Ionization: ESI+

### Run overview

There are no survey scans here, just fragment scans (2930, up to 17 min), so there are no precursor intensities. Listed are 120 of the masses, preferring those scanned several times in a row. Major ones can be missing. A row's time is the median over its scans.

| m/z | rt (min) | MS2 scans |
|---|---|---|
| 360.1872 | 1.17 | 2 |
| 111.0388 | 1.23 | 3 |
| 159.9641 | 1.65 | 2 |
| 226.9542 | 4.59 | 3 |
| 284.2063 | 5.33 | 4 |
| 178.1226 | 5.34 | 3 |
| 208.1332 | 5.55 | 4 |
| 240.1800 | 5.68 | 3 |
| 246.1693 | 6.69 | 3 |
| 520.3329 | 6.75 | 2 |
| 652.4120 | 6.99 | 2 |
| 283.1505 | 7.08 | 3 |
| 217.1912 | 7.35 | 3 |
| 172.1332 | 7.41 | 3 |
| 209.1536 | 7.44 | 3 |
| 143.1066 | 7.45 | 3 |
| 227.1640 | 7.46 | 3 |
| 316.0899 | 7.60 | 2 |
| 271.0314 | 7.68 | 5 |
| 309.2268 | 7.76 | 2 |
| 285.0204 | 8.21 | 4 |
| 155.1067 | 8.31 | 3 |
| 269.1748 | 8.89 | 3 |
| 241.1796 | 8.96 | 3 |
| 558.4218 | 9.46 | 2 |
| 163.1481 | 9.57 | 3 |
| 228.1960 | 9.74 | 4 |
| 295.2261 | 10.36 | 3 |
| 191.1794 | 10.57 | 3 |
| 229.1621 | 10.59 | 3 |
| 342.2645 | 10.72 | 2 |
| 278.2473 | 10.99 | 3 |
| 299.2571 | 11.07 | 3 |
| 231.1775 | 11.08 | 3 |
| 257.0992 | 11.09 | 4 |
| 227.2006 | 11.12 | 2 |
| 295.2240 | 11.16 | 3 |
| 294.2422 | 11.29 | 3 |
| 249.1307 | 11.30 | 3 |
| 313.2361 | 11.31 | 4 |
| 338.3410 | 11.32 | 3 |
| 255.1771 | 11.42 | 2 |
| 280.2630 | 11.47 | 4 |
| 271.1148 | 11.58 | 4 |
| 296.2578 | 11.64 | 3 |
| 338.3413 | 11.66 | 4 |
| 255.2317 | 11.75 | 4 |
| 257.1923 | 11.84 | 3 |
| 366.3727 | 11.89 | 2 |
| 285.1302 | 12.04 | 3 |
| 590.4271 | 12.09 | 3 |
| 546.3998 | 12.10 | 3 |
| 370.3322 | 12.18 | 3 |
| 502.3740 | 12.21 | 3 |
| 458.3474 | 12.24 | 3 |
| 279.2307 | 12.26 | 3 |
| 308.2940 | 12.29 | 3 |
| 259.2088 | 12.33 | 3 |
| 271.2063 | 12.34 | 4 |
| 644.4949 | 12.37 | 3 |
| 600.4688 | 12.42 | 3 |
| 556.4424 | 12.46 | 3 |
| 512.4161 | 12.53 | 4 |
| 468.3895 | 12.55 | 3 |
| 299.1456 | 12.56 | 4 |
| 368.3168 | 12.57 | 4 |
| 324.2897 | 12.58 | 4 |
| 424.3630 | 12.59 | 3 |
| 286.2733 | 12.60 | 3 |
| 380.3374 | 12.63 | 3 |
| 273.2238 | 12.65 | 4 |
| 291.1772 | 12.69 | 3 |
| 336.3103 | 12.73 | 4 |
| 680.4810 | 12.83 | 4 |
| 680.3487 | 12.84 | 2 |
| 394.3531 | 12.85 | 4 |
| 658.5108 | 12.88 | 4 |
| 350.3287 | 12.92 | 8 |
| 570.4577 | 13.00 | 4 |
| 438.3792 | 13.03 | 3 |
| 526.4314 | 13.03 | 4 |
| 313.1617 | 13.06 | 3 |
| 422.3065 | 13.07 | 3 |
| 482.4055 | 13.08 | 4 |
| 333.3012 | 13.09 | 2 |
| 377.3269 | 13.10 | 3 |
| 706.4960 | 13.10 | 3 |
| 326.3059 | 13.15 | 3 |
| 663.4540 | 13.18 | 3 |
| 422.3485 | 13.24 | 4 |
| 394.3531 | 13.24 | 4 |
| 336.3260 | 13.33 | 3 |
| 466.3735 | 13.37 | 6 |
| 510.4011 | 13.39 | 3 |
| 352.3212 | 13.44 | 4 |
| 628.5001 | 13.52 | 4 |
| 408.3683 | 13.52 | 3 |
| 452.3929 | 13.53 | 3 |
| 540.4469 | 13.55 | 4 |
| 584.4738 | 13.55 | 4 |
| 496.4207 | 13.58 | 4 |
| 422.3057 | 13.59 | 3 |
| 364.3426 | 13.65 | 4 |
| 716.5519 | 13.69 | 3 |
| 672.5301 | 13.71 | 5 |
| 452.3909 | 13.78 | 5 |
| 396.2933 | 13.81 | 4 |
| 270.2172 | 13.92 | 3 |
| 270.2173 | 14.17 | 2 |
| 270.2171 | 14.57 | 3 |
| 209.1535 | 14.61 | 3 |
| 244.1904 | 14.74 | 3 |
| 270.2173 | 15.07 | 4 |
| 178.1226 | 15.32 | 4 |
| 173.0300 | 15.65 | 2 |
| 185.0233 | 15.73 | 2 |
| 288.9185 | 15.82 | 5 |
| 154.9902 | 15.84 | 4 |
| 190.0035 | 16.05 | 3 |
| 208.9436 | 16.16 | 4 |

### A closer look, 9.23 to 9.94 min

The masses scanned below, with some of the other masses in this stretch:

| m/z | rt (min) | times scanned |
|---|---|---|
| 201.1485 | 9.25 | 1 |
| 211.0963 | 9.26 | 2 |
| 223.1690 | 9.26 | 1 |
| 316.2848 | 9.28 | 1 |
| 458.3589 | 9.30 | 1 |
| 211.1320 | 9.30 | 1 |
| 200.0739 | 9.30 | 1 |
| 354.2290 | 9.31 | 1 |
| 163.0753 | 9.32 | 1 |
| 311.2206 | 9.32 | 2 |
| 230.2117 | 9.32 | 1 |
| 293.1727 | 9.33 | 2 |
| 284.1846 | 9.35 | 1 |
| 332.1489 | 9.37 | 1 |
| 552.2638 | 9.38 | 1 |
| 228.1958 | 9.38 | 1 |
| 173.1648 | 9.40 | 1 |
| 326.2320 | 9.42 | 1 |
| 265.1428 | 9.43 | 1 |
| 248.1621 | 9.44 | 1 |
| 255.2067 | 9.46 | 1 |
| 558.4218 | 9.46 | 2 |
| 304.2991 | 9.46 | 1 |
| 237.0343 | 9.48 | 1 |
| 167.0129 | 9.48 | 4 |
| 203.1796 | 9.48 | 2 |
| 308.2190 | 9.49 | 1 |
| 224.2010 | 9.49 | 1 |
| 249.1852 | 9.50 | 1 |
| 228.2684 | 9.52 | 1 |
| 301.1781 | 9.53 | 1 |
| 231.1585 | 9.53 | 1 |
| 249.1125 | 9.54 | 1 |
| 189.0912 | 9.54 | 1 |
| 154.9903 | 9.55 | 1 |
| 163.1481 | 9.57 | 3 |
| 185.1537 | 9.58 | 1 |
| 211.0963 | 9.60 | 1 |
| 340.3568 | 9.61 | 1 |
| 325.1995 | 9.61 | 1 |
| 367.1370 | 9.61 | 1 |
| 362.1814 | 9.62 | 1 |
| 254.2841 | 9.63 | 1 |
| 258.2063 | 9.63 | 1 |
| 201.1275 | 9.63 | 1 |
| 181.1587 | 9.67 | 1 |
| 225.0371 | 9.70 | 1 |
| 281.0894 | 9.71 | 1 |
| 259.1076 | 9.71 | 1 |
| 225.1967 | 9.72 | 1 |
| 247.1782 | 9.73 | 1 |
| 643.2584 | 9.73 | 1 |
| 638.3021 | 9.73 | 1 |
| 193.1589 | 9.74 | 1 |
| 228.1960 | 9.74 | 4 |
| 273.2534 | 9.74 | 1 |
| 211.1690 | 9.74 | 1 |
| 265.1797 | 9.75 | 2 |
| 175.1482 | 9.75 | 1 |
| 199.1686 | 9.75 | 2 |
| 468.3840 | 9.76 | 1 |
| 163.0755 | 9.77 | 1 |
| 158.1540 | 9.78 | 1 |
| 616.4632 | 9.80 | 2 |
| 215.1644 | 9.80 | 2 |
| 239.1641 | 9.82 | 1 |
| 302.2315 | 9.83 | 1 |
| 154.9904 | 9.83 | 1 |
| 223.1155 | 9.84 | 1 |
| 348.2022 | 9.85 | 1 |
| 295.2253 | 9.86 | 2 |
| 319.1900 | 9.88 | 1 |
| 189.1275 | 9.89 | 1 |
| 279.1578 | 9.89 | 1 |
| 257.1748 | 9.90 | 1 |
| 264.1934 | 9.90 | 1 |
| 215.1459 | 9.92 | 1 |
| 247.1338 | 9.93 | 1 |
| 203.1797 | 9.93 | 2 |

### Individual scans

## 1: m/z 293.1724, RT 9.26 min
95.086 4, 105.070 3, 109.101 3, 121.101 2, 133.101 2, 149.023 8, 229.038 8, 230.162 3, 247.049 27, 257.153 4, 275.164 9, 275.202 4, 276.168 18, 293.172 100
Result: Best ion formula, uncertain: C15H26NaO4+. This ion alone may not settle the call.

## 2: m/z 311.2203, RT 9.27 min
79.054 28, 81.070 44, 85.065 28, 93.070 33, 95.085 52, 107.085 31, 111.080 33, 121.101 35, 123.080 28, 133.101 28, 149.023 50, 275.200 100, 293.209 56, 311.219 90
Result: The ion is C18H31O4+.
Annotated peaks:
311.219: precursor
275.200: C18H27O2+ (loss of 2 H2O)
133.101: C10H13+ (loss of C8H18O4)
123.080: C8H11O+ (loss of C10H20O3)
121.101: C9H13+ (loss of C9H18O4)
111.080: C7H11O+
107.085: C8H11+
95.085: C7H11+
93.070: C7H9+
85.065: C5H9O+
81.070: C6H9+
79.054: C6H7+

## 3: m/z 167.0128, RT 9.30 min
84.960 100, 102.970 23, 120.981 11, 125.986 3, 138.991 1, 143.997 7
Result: Likely inorganic or metal-containing ion.

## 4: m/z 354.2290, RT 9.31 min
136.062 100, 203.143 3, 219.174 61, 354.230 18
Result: C20H28N5O+; most likely C20H27N5O as [M+H]+. No structure assigned. Class: Imidazopyrimidines.
Annotated peaks:
354.230: precursor
219.174: C15H23O+ (loss of C5H5N5)
136.062: C5H6N5+

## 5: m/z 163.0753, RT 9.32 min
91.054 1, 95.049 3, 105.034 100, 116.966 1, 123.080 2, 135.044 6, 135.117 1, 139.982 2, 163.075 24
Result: The ion is C10H11O2+.
Annotated peaks:
163.075: precursor
135.044: C8H7O2+ (loss of C2H4)
105.034: C7H5O+ (loss of C3H6O)

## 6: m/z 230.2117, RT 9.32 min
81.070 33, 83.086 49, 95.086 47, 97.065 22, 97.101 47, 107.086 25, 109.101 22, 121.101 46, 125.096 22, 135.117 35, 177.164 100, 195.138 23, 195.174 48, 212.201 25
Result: C13H28NO2+; most likely C13H27NO2 as [M+H]+. No structure assigned.
Possible structures for C13H27NO2 [M+H]+ (probability):
7% NC(=O)CCCCCCCCCCCCO (in silico)
5% 13-amino-tridecanoic acid, NCCCCCCCCCCCCC(=O)O
5% 12-aminotridecanoic acid, CC(N)CCCCCCCCCCC(=O)O
83% something else
Annotated peaks:
212.201: C13H26NO+ (loss of H2O)
195.174: C13H23O+ (loss of H2O + NH3)
177.164: C13H21+ (loss of 2 H2O + NH3)
135.117: C10H15+
125.096: C8H13O+
121.101: C9H13+
109.101: C8H13+
107.086: C8H11+
97.101: C7H13+ (loss of C6H15NO2)
97.065: C6H9O+
95.086: C7H11+
83.086: C6H11+ (loss of C7H17NO2)
81.070: C6H9+

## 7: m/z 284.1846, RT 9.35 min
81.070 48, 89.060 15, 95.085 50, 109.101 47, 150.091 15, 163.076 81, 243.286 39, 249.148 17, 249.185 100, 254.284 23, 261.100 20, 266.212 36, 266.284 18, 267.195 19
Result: Best ion formula, uncertain: C15H26NO4+.

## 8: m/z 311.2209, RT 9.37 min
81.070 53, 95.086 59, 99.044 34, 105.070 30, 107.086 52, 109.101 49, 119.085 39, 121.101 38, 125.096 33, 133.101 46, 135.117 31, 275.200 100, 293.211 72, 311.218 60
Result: The ion is C18H31O4+.
Annotated peaks:
293.211: C18H29O3+ (loss of H2O)
275.200: C18H27O2+ (loss of 2 H2O)
135.117: C10H15+ (loss of C8H16O4)
133.101: C10H13+ (loss of C8H18O4)
125.096: C8H13O+ (loss of C10H18O3)
121.101: C9H13+ (loss of C9H18O4)
119.085: C9H11+ (loss of C9H20O4)
109.101: C8H13+
107.086: C8H11+
105.070: C8H9+
99.044: C5H7O2+
95.086: C7H11+
81.070: C6H9+

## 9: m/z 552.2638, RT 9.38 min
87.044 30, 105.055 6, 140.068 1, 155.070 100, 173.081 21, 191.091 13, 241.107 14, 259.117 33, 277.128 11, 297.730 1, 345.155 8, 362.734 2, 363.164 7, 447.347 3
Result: Likely CC(O)CC(=O)OC(C)CC(=O)OC(C)CC(=O)OC(C)CC(=O)OC(C)CC(=O)OC(C)CC(=O)O (C24H38O13, [M+NH4]+). Class: Carboxylic acids and derivatives.
Possible structures for C24H38O13 [M+NH4]+ (probability):
76% CC(O)CC(=O)OC(C)CC(=O)OC(C)CC(=O)OC(C)CC(=O)OC(C)CC(=O)OC(C)CC(=O)O
24% something else
Annotated peaks:
363.164: C16H27O9+ (loss of C8H15NO4)
345.155: C16H25O8+
277.128: C12H21O7+
259.117: C12H19O6+
241.107: C12H17O5+
191.091: C8H15O5+
173.081: C8H13O4+
155.070: C8H11O3+
105.055: C4H9O3+
87.044: C4H7O2+

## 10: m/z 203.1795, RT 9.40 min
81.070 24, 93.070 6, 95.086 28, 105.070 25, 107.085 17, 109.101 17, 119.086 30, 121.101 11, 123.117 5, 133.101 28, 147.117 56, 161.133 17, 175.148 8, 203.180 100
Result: The ion is C15H23+.
Annotated peaks:
203.180: precursor
175.148: C13H19+ (loss of C2H4)
161.133: C12H17+ (loss of C3H6)
147.117: C11H15+ (loss of C4H8)
133.101: C10H13+ (loss of C5H10)
123.117: C9H15+ (loss of C6H8)
121.101: C9H13+ (loss of C6H10)
119.086: C9H11+ (loss of C6H12)
109.101: C8H13+ (loss of C7H10)
107.085: C8H11+ (loss of C7H12)
105.070: C8H9+ (loss of C7H14)
95.086: C7H11+ (loss of C8H12)
93.070: C7H9+ (loss of C8H14)
81.070: C6H9+ (loss of C9H14)

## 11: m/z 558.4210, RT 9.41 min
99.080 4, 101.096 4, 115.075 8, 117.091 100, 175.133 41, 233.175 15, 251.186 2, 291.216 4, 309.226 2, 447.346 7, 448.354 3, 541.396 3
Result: Tentatively PPG (9), CC(O)COC(C)COC(C)COC(C)COC(C)COC(C)COC(C)COC(C)COC(C)CO (C27H56O10, [M+NH4]+). Class: Organooxygen compounds.
Possible structures for C27H56O10 [M+NH4]+ (probability):
67% PPG (9), CC(O)COC(C)COC(C)COC(C)COC(C)COC(C)COC(C)COC(C)COC(C)CO
33% something else
Annotated peaks:
233.175: C12H25O4+
175.133: C9H19O3+
117.091: C6H13O2+
115.075: C6H11O2+

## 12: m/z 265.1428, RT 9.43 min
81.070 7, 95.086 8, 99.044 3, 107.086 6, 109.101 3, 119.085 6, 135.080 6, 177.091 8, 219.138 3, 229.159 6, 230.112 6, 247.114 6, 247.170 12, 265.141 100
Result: Losses from the precursor: CH2O2 to 219.138, C6H10O4 to 119.085. Low-mass fragments fit 119.085 C9H11+, 109.101 C8H13+, 107.086 C8H11+, 95.086 C7H11+, 81.070 C6H9+.

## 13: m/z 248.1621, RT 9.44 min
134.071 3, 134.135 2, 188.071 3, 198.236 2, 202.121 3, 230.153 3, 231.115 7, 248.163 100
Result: Losses from the precursor: C2H6O to 202.121.

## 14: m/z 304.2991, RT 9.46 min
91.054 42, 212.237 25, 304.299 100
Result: [M]+ of C21H38N: Benzododecinium, CCCCCCCCCCCC[N+](C)(C)Cc1ccccc1, or an isomer much like it. Class: Benzene and substituted derivatives.
Possible structures for C21H38N [M]+ (probability):
48% Benzododecinium, CCCCCCCCCCCC[N+](C)(C)Cc1ccccc1
52% something else
Annotated peaks:
304.299: precursor
212.237: C14H30N+ (loss of C7H8)
91.054: C7H7+

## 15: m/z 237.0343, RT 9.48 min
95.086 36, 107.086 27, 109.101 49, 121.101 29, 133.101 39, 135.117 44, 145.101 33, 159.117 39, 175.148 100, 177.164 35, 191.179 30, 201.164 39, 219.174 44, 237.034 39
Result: No annotation.

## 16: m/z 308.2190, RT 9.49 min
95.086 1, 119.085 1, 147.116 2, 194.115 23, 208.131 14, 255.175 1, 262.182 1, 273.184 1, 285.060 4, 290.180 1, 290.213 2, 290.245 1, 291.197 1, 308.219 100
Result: C16H31NNaO3+; most likely C16H31NO3 as [M+Na]+. No structure assigned.
Annotated peaks:
308.219: precursor
208.131: C10H19NNaO2+ (loss of C6H12O)
194.115: C9H17NNaO2+ (loss of C7H14O)
147.116: C11H15+
119.085: C9H11+
95.086: C7H11+

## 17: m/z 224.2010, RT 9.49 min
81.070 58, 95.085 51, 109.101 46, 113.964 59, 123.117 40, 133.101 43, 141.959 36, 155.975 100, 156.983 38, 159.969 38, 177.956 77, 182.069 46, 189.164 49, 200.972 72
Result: The ion is C14H26NO+. Some main peaks are unassigned, so the spectrum may be mixed.

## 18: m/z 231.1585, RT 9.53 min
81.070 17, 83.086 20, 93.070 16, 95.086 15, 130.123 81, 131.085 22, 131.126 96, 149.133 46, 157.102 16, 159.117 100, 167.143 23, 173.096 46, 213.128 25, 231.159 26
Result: The ion is C12H23O4+.

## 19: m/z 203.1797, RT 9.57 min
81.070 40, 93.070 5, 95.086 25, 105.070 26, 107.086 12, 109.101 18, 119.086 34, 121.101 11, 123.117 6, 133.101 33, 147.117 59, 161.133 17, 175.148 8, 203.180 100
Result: The ion is C15H23+.
Annotated peaks:
203.180: precursor
175.148: C13H19+ (loss of C2H4)
161.133: C12H17+ (loss of C3H6)
147.117: C11H15+ (loss of C4H8)
133.101: C10H13+ (loss of C5H10)
123.117: C9H15+ (loss of C6H8)
121.101: C9H13+ (loss of C6H10)
119.086: C9H11+ (loss of C6H12)
109.101: C8H13+ (loss of C7H10)
107.086: C8H11+ (loss of C7H12)
105.070: C8H9+ (loss of C7H14)
95.086: C7H11+ (loss of C8H12)
93.070: C7H9+ (loss of C8H14)
81.070: C6H9+ (loss of C9H14)

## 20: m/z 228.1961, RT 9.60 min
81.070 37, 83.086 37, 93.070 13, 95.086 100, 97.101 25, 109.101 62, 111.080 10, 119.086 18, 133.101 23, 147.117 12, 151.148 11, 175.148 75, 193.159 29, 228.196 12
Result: The ion is C13H26NO2+. Class: Fatty Acyls.
Annotated peaks:
228.196: precursor
193.159: C13H21O+ (loss of H2O + NH3)
175.148: C13H19+ (loss of 2 H2O + NH3)
151.148: C11H19+ (loss of C2H7NO2)
147.117: C11H15+
133.101: C10H13+
119.086: C9H11+
111.080: C7H11O+ (loss of C6H15NO)
109.101: C8H13+ (loss of C5H13NO2)
97.101: C7H13+ (loss of C6H13NO2)
95.086: C7H11+ (loss of C6H15NO2)
93.070: C7H9+
83.086: C6H11+ (loss of C7H15NO2)
81.070: C6H9+ (loss of C7H17NO2)

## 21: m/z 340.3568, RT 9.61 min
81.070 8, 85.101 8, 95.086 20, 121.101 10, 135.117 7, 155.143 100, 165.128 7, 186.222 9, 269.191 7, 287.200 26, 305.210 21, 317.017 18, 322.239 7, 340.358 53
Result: Best ion formula, uncertain: C22H46NO+.
Annotated peaks:
340.358: precursor
186.222: C12H28N+ (loss of C10H18O)
155.143: C10H19O+ (loss of C12H27N)
135.117: C10H15+
121.101: C9H13+
95.086: C7H11+
85.101: C6H13+
81.070: C6H9+

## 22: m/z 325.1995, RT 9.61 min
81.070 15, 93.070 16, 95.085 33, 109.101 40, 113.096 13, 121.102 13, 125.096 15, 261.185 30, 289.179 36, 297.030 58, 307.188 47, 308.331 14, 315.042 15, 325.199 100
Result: Losses from the precursor: H2O to 307.188, 2 H2O to 289.179. Low-mass fragments fit 121.102 C9H13+, 113.096 C7H13O+, 109.101 C8H13+, 95.085 C7H11+, 93.070 C7H9+, 81.070 C6H9+.

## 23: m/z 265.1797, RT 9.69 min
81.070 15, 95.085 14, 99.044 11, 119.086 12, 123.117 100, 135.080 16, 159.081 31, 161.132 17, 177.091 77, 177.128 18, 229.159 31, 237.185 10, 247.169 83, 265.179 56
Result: The ion is C16H25O3+.
Annotated peaks:
265.179: precursor
247.169: C16H23O2+ (loss of H2O)
237.185: C15H25O2+ (loss of CO)
229.159: C16H21O+ (loss of 2 H2O)
177.128: C12H17O+ (loss of C4H8O2)
177.091: C11H13O2+ (loss of C5H12O)
161.132: C12H17+ (loss of C4H8O3)
135.080: C9H11O+ (loss of C7H14O2)
123.117: C9H15+ (loss of C7H10O3)
119.086: C9H11+ (loss of C7H14O3)
99.044: C5H7O2+ (loss of C11H18O)
95.085: C7H11+ (loss of C9H14O3)
81.070: C6H9+ (loss of C10H16O3)

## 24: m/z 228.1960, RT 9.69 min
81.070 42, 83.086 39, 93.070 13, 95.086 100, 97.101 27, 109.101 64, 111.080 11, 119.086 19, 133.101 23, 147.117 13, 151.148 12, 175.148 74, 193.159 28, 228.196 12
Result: The ion is C13H26NO2+. Class: Fatty Acyls.
Annotated peaks:
228.196: precursor
193.159: C13H21O+ (loss of H2O + NH3)
175.148: C13H19+ (loss of 2 H2O + NH3)
151.148: C11H19+ (loss of C2H7NO2)
147.117: C11H15+
133.101: C10H13+
119.086: C9H11+
111.080: C7H11O+ (loss of C6H15NO)
109.101: C8H13+ (loss of C5H13NO2)
97.101: C7H13+ (loss of C6H13NO2)
95.086: C7H11+ (loss of C6H15NO2)
93.070: C7H9+
83.086: C6H11+ (loss of C7H15NO2)
81.070: C6H9+ (loss of C7H17NO2)

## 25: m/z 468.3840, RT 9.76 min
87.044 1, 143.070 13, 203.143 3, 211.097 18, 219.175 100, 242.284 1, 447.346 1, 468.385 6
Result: Best ion formula, uncertain: C31H50NO2+. Class: Benzene and substituted derivatives.
Annotated peaks:
468.385: precursor
219.175: C15H23O+

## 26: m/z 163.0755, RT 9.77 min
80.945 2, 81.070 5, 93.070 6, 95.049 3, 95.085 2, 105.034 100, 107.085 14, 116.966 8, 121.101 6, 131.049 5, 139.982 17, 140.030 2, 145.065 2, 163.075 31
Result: The ion is C10H11O2+.
Possible structures for C10H10O2 [M+H]+ (probability):
48% Allyl benzoate, C=CCOC(=O)c1ccccc1
17% Benzoylacetone, CC(=O)CC(=O)c1ccccc1
35% something else
Annotated peaks:
163.075: precursor
131.049: C9H7O+ (loss of CH4O)
107.085: C8H11+ (loss of C2O2)
105.034: C7H5O+ (loss of C3H6O)
93.070: C7H9+ (loss of C3H2O2)
81.070: C6H9+ (loss of C4H2O2)

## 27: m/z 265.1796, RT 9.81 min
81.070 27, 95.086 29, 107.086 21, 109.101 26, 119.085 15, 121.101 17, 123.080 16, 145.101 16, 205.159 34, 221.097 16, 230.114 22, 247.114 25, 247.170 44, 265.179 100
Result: The ion is C16H25O3+.
Annotated peaks:
265.179: precursor
247.170: C16H23O2+ (loss of H2O)
205.159: C14H21O+ (loss of C2H4O2)
145.101: C11H13+ (loss of C5H12O3)
123.080: C8H11O+ (loss of C8H14O2)
121.101: C9H13+ (loss of C7H12O3)
119.085: C9H11+ (loss of C7H14O3)
109.101: C8H13+ (loss of C8H12O3)
107.086: C8H11+ (loss of C8H14O3)
95.086: C7H11+ (loss of C9H14O3)
81.070: C6H9+ (loss of C10H16O3)

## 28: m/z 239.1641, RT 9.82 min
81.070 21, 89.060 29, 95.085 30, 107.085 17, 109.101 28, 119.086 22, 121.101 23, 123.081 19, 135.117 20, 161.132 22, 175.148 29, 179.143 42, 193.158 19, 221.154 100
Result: The ion is C14H23O3+.
Annotated peaks:
221.154: C14H21O2+ (loss of H2O)
193.158: C13H21O+ (loss of CH2O2)
179.143: C12H19O+ (loss of C2H4O2)
175.148: C13H19+ (loss of CH2O2 + H2O)
161.132: C12H17+ (loss of C2H6O3)
135.117: C10H15+ (loss of C4H8O3)
123.081: C8H11O+ (loss of C6H12O2)
121.101: C9H13+ (loss of C5H10O3)
119.086: C9H11+ (loss of C5H12O3)
109.101: C8H13+ (loss of C6H10O3)
107.085: C8H11+ (loss of C6H12O3)
95.085: C7H11+ (loss of C7H12O3)
81.070: C6H9+ (loss of C8H14O3)

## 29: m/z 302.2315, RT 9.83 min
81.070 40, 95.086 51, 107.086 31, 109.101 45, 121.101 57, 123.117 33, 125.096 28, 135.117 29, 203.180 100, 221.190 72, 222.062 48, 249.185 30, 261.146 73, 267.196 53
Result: C16H32NO4+; most likely C16H28O4 as [M+NH4]+. No structure assigned.
Annotated peaks:
267.196: C16H27O3+ (loss of H2O + NH3)
249.185: C16H25O2+ (loss of 2 H2O + NH3)
221.190: C15H25O+
203.180: C15H23+
135.117: C10H15+
125.096: C8H13O+ (loss of C8H19NO3)
123.117: C9H15+ (loss of C7H17NO4)
121.101: C9H13+
109.101: C8H13+ (loss of C8H19NO4)
107.086: C8H11+
95.086: C7H11+
81.070: C6H9+

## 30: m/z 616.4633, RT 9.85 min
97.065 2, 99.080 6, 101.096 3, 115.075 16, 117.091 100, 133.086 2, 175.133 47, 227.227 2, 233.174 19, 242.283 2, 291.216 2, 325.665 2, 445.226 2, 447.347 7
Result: [M+NH4]+ of C30H62O11: PPG (10), CC(O)COC(C)COC(C)COC(C)COC(C)COC(C)COC(C)COC(C)COC(C)COC(C)CO, or an isomer much like it. Class: Organooxygen compounds.
Possible structures for C30H62O11 [M+NH4]+ (probability):
48% PPG (10), CC(O)COC(C)COC(C)COC(C)COC(C)COC(C)COC(C)COC(C)COC(C)COC(C)CO
10% CC(O)COC(C)COC(C)COC(C)COC(C)COCC(C)OCC(C)OCC(C)OCC(C)OCC(C)O
42% something else
Annotated peaks:
233.174: C12H25O4+
175.133: C9H19O3+
117.091: C6H13O2+
115.075: C6H11O2+
99.080: C6H11O+

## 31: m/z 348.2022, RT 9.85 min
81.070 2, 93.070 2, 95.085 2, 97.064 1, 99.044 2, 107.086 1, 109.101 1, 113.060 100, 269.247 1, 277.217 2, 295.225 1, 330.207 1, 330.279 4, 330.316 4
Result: C16H30NO7+; most likely C16H26O7 as [M+NH4]+. No structure assigned.
Possible structures for C16H26O7 [M+NH4]+ (probability):
51% Tetraethylene glycol dimethacrylate, C=C(C)C(=O)OCCOCCOCCOCCOC(=O)C(=C)C
49% something else
Annotated peaks:
113.060: C6H9O2+

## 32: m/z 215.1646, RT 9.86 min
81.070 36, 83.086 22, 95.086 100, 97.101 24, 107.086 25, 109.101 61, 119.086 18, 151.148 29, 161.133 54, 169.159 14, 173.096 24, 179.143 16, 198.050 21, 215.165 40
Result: C12H23O3+; most likely C12H22O3 as [M+H]+. No structure assigned.
Annotated peaks:
215.165: precursor
179.143: C12H19O+ (loss of 2 H2O)
169.159: C11H21O+ (loss of CH2O2)
161.133: C12H17+ (loss of 3 H2O)
151.148: C11H19+ (loss of CH2O2 + H2O)
119.086: C9H11+
109.101: C8H13+ (loss of C4H10O3)
107.086: C8H11+
97.101: C7H13+ (loss of C5H10O3)
95.086: C7H11+ (loss of C5H12O3)
83.086: C6H11+ (loss of C6H12O3)
81.070: C6H9+ (loss of C6H14O3)

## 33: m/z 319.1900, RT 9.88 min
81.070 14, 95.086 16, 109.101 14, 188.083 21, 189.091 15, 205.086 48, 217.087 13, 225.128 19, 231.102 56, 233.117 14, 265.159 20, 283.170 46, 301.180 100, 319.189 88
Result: The ion is C19H27O4+.
Annotated peaks:
319.189: precursor
301.180: C19H25O3+ (loss of H2O)
283.170: C19H23O2+ (loss of 2 H2O)
265.159: C19H21O+ (loss of 3 H2O)
233.117: C14H17O3+ (loss of C5H10O)
231.102: C14H15O3+ (loss of C5H12O)
225.128: C16H17O+
217.087: C13H13O3+ (loss of C6H14O)
205.086: C12H13O3+ (loss of C7H14O)
189.091: C12H13O2+ (loss of C7H14O2)
188.083: C12H12O2+•
109.101: C8H13+
95.086: C7H11+
81.070: C6H9+

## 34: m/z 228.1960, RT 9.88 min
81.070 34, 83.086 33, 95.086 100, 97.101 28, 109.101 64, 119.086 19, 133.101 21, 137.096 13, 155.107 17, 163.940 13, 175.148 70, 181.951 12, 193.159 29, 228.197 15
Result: The ion is C13H26NO2+. Class: Fatty Acyls.
Annotated peaks:
228.197: precursor
193.159: C13H21O+ (loss of H2O + NH3)
175.148: C13H19+ (loss of 2 H2O + NH3)
155.107: C9H15O2+ (loss of C4H11N)
133.101: C10H13+
119.086: C9H11+
109.101: C8H13+ (loss of C5H13NO2)
97.101: C7H13+ (loss of C6H13NO2)
95.086: C7H11+ (loss of C6H15NO2)
83.086: C6H11+ (loss of C7H15NO2)
81.070: C6H9+ (loss of C7H17NO2)

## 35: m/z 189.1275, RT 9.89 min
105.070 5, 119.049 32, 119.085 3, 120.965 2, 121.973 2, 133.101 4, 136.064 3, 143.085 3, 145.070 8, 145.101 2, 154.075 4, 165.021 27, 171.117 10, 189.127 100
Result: C13H17O+; most likely C13H16O as [M+H]+. No structure assigned.
Possible structures for C13H16O [M+H]+ (probability):
7% 2-methyl-3-prop-2-enyl-1,6,7,7a-tetrahydroinden-5-one, C=CCC1=C(C)CC2CCC(=O)C=C12
4% 2-tridecene-4,7-diynal, CCCCCCC#CC#CC=CC=O
89% something else
Annotated peaks:
189.127: precursor
171.117: C13H15+ (loss of H2O)
145.101: C11H13+ (loss of C2H4O)
143.085: C11H11+ (loss of C2H6O)
133.101: C10H13+ (loss of C3H4O)
119.085: C9H11+ (loss of C4H6O)
119.049: C8H7O+ (loss of C5H10)
105.070: C8H9+ (loss of C5H8O)

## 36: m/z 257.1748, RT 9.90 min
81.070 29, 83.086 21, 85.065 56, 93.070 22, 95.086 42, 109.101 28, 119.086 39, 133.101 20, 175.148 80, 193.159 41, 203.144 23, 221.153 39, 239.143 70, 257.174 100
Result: Tentatively the lipid FA 14:2;O2 (C14H24O4, [M+H]+).
Annotated peaks:
257.174: precursor
221.153: C14H21O2+ (loss of 2 H2O)
203.144: C14H19O+ (loss of 3 H2O)
193.159: C13H21O+ (loss of CH2O2 + H2O)
175.148: C13H19+
133.101: C10H13+
119.086: C9H11+
109.101: C8H13+ (loss of C6H12O4)
95.086: C7H11+ (loss of C7H14O4)
93.070: C7H9+ (loss of C7H16O4)
85.065: C5H9O+ (loss of C9H16O3)
83.086: C6H11+ (loss of C8H14O4)
81.070: C6H9+ (loss of C8H16O4)

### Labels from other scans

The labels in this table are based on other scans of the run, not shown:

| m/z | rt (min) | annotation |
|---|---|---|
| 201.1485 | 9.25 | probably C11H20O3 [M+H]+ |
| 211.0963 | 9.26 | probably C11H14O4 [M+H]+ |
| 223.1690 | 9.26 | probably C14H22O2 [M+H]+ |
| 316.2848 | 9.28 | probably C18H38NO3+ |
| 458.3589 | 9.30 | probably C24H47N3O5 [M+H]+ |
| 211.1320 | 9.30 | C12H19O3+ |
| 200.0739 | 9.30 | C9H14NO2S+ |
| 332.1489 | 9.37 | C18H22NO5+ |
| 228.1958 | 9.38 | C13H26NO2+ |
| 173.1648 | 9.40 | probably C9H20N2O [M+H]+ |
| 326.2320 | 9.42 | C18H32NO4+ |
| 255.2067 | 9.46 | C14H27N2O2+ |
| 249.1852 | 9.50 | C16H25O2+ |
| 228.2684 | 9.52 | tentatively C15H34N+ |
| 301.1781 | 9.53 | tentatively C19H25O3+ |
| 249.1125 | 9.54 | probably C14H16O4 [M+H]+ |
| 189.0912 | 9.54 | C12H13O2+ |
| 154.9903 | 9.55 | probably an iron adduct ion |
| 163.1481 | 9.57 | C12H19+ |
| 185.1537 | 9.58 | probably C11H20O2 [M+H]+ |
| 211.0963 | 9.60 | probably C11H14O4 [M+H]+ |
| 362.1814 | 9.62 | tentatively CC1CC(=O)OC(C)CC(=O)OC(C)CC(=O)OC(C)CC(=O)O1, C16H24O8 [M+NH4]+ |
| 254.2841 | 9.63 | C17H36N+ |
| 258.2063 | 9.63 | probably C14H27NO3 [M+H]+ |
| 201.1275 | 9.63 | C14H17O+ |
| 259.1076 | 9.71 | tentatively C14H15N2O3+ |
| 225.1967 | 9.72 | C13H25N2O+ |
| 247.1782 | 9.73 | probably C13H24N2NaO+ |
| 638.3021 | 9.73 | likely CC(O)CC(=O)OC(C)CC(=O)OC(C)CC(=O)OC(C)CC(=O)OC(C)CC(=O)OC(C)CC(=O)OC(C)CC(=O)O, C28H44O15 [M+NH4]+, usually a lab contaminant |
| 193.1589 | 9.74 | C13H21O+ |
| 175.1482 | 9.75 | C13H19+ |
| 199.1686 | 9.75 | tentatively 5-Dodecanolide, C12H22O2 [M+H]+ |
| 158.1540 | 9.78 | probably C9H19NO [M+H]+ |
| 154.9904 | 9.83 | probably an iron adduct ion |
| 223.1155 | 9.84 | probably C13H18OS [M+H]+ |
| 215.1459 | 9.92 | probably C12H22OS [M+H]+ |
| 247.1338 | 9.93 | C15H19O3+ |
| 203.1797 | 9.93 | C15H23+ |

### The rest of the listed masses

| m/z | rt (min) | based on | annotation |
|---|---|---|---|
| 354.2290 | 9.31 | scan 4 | probably C20H27N5O [M+H]+ |
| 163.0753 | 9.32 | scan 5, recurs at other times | C10H11O2+ (perhaps background, or a peak's tail) |
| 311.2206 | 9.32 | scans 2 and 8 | C18H31O4+ |
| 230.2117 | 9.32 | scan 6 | probably C13H27NO2 [M+H]+ |
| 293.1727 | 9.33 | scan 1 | tentatively C15H26NaO4+ |
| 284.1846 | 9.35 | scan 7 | tentatively C15H26NO4+ |
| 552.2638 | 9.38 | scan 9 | likely CC(O)CC(=O)OC(C)CC(=O)OC(C)CC(=O)OC(C)CC(=O)OC(C)CC(=O)OC(C)CC(=O)O, C24H38O13 [M+NH4]+, usually a lab contaminant |
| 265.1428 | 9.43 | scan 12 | unassigned |
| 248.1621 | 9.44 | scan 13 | unassigned |
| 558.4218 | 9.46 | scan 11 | tentatively PPG (9), C27H56O10 [M+NH4]+, usually a lab contaminant |
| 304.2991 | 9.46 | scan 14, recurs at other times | Benzododecinium or an isomer, C21H38N [M]+, usually a lab contaminant (perhaps background, or a peak's tail) |
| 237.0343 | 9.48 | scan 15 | unassigned |
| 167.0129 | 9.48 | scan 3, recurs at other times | probably an inorganic or metal-containing ion (perhaps background, or a peak's tail) |
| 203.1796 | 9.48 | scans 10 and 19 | C15H23+ |
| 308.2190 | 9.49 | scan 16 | probably C16H31NO3 [M+Na]+ |
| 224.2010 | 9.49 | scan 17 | probably C14H26NO+ (the spectrum may be mixed) |
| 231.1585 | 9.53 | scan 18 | probably C12H23O4+ |
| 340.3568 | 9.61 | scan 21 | tentatively C22H46NO+ |
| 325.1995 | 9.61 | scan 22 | unassigned |
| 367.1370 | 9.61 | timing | probably [M+Na]+ of the molecule that gives 362.1814 (tentatively CC1CC(=O)OC(C)CC(=O)OC(C)CC(=O)OC(C)CC(=O)O1) |
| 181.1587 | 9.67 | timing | probably [M+H-H2O]+ of the molecule that gives 199.1686 (tentatively 5-Dodecanolide) |
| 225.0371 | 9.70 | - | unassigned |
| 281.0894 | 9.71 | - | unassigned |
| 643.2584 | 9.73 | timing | probably [M+Na]+ of the molecule that gives 638.3021 (C28H44O15), usually a lab contaminant |
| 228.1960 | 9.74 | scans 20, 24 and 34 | C13H26NO2+ |
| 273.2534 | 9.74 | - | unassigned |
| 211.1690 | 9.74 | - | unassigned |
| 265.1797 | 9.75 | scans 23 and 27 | C16H25O3+ |
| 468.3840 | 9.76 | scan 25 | tentatively C31H50NO2+ |
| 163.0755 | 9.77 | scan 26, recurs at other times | C10H11O2+ (perhaps background, or a peak's tail) |
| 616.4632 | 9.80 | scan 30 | PPG (10) or an isomer, C30H62O11 [M+NH4]+, usually a lab contaminant |
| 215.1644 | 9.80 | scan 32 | probably C12H22O3 [M+H]+ |
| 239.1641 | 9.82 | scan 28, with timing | probably [M+H-H2O]+ of the molecule that gives 257.1748 (tentatively FA 14:2;O2) |
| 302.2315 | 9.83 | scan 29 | probably C16H28O4 [M+NH4]+ |
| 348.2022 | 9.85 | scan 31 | probably C16H26O7 [M+NH4]+ |
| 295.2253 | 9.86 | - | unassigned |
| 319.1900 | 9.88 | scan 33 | C19H27O4+ |
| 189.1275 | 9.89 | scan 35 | probably C13H16O [M+H]+ |
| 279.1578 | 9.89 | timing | probably [M+Na]+ of the molecule that gives 257.1748 (tentatively FA 14:2;O2) |
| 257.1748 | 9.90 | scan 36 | tentatively FA 14:2;O2, C14H24O4 [M+H]+ |
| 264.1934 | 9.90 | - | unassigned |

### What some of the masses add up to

- At 9.62 min, 2 masses probably come from one molecule, tentatively CC1CC(=O)OC(C)CC(=O)OC(C)CC(=O)OC(C)CC(=O)O1 (C16H24O8): 362.1814 [M+NH4]+ and 367.1370 [M+Na]+.
- At 9.73 min, 2 masses probably come from one molecule, likely CC(O)CC(=O)OC(C)CC(=O)OC(C)CC(=O)OC(C)CC(=O)OC(C)CC(=O)OC(C)CC(=O)OC(C)CC(=O)O (C28H44O15), usually a lab contaminant: 638.3021 [M+NH4]+ and 643.2584 [M+Na]+.
- At 9.75 min, 2 masses probably come from one molecule, tentatively 5-Dodecanolide (C12H22O2): 199.1686 [M+H]+ and 181.1587 [M+H-H2O]+.
- At 9.90 min, 3 masses probably come from one molecule, tentatively FA 14:2;O2 (C14H24O4): 257.1748 [M+H]+, 279.1578 [M+Na]+ and 239.1641 [M+H-H2O]+.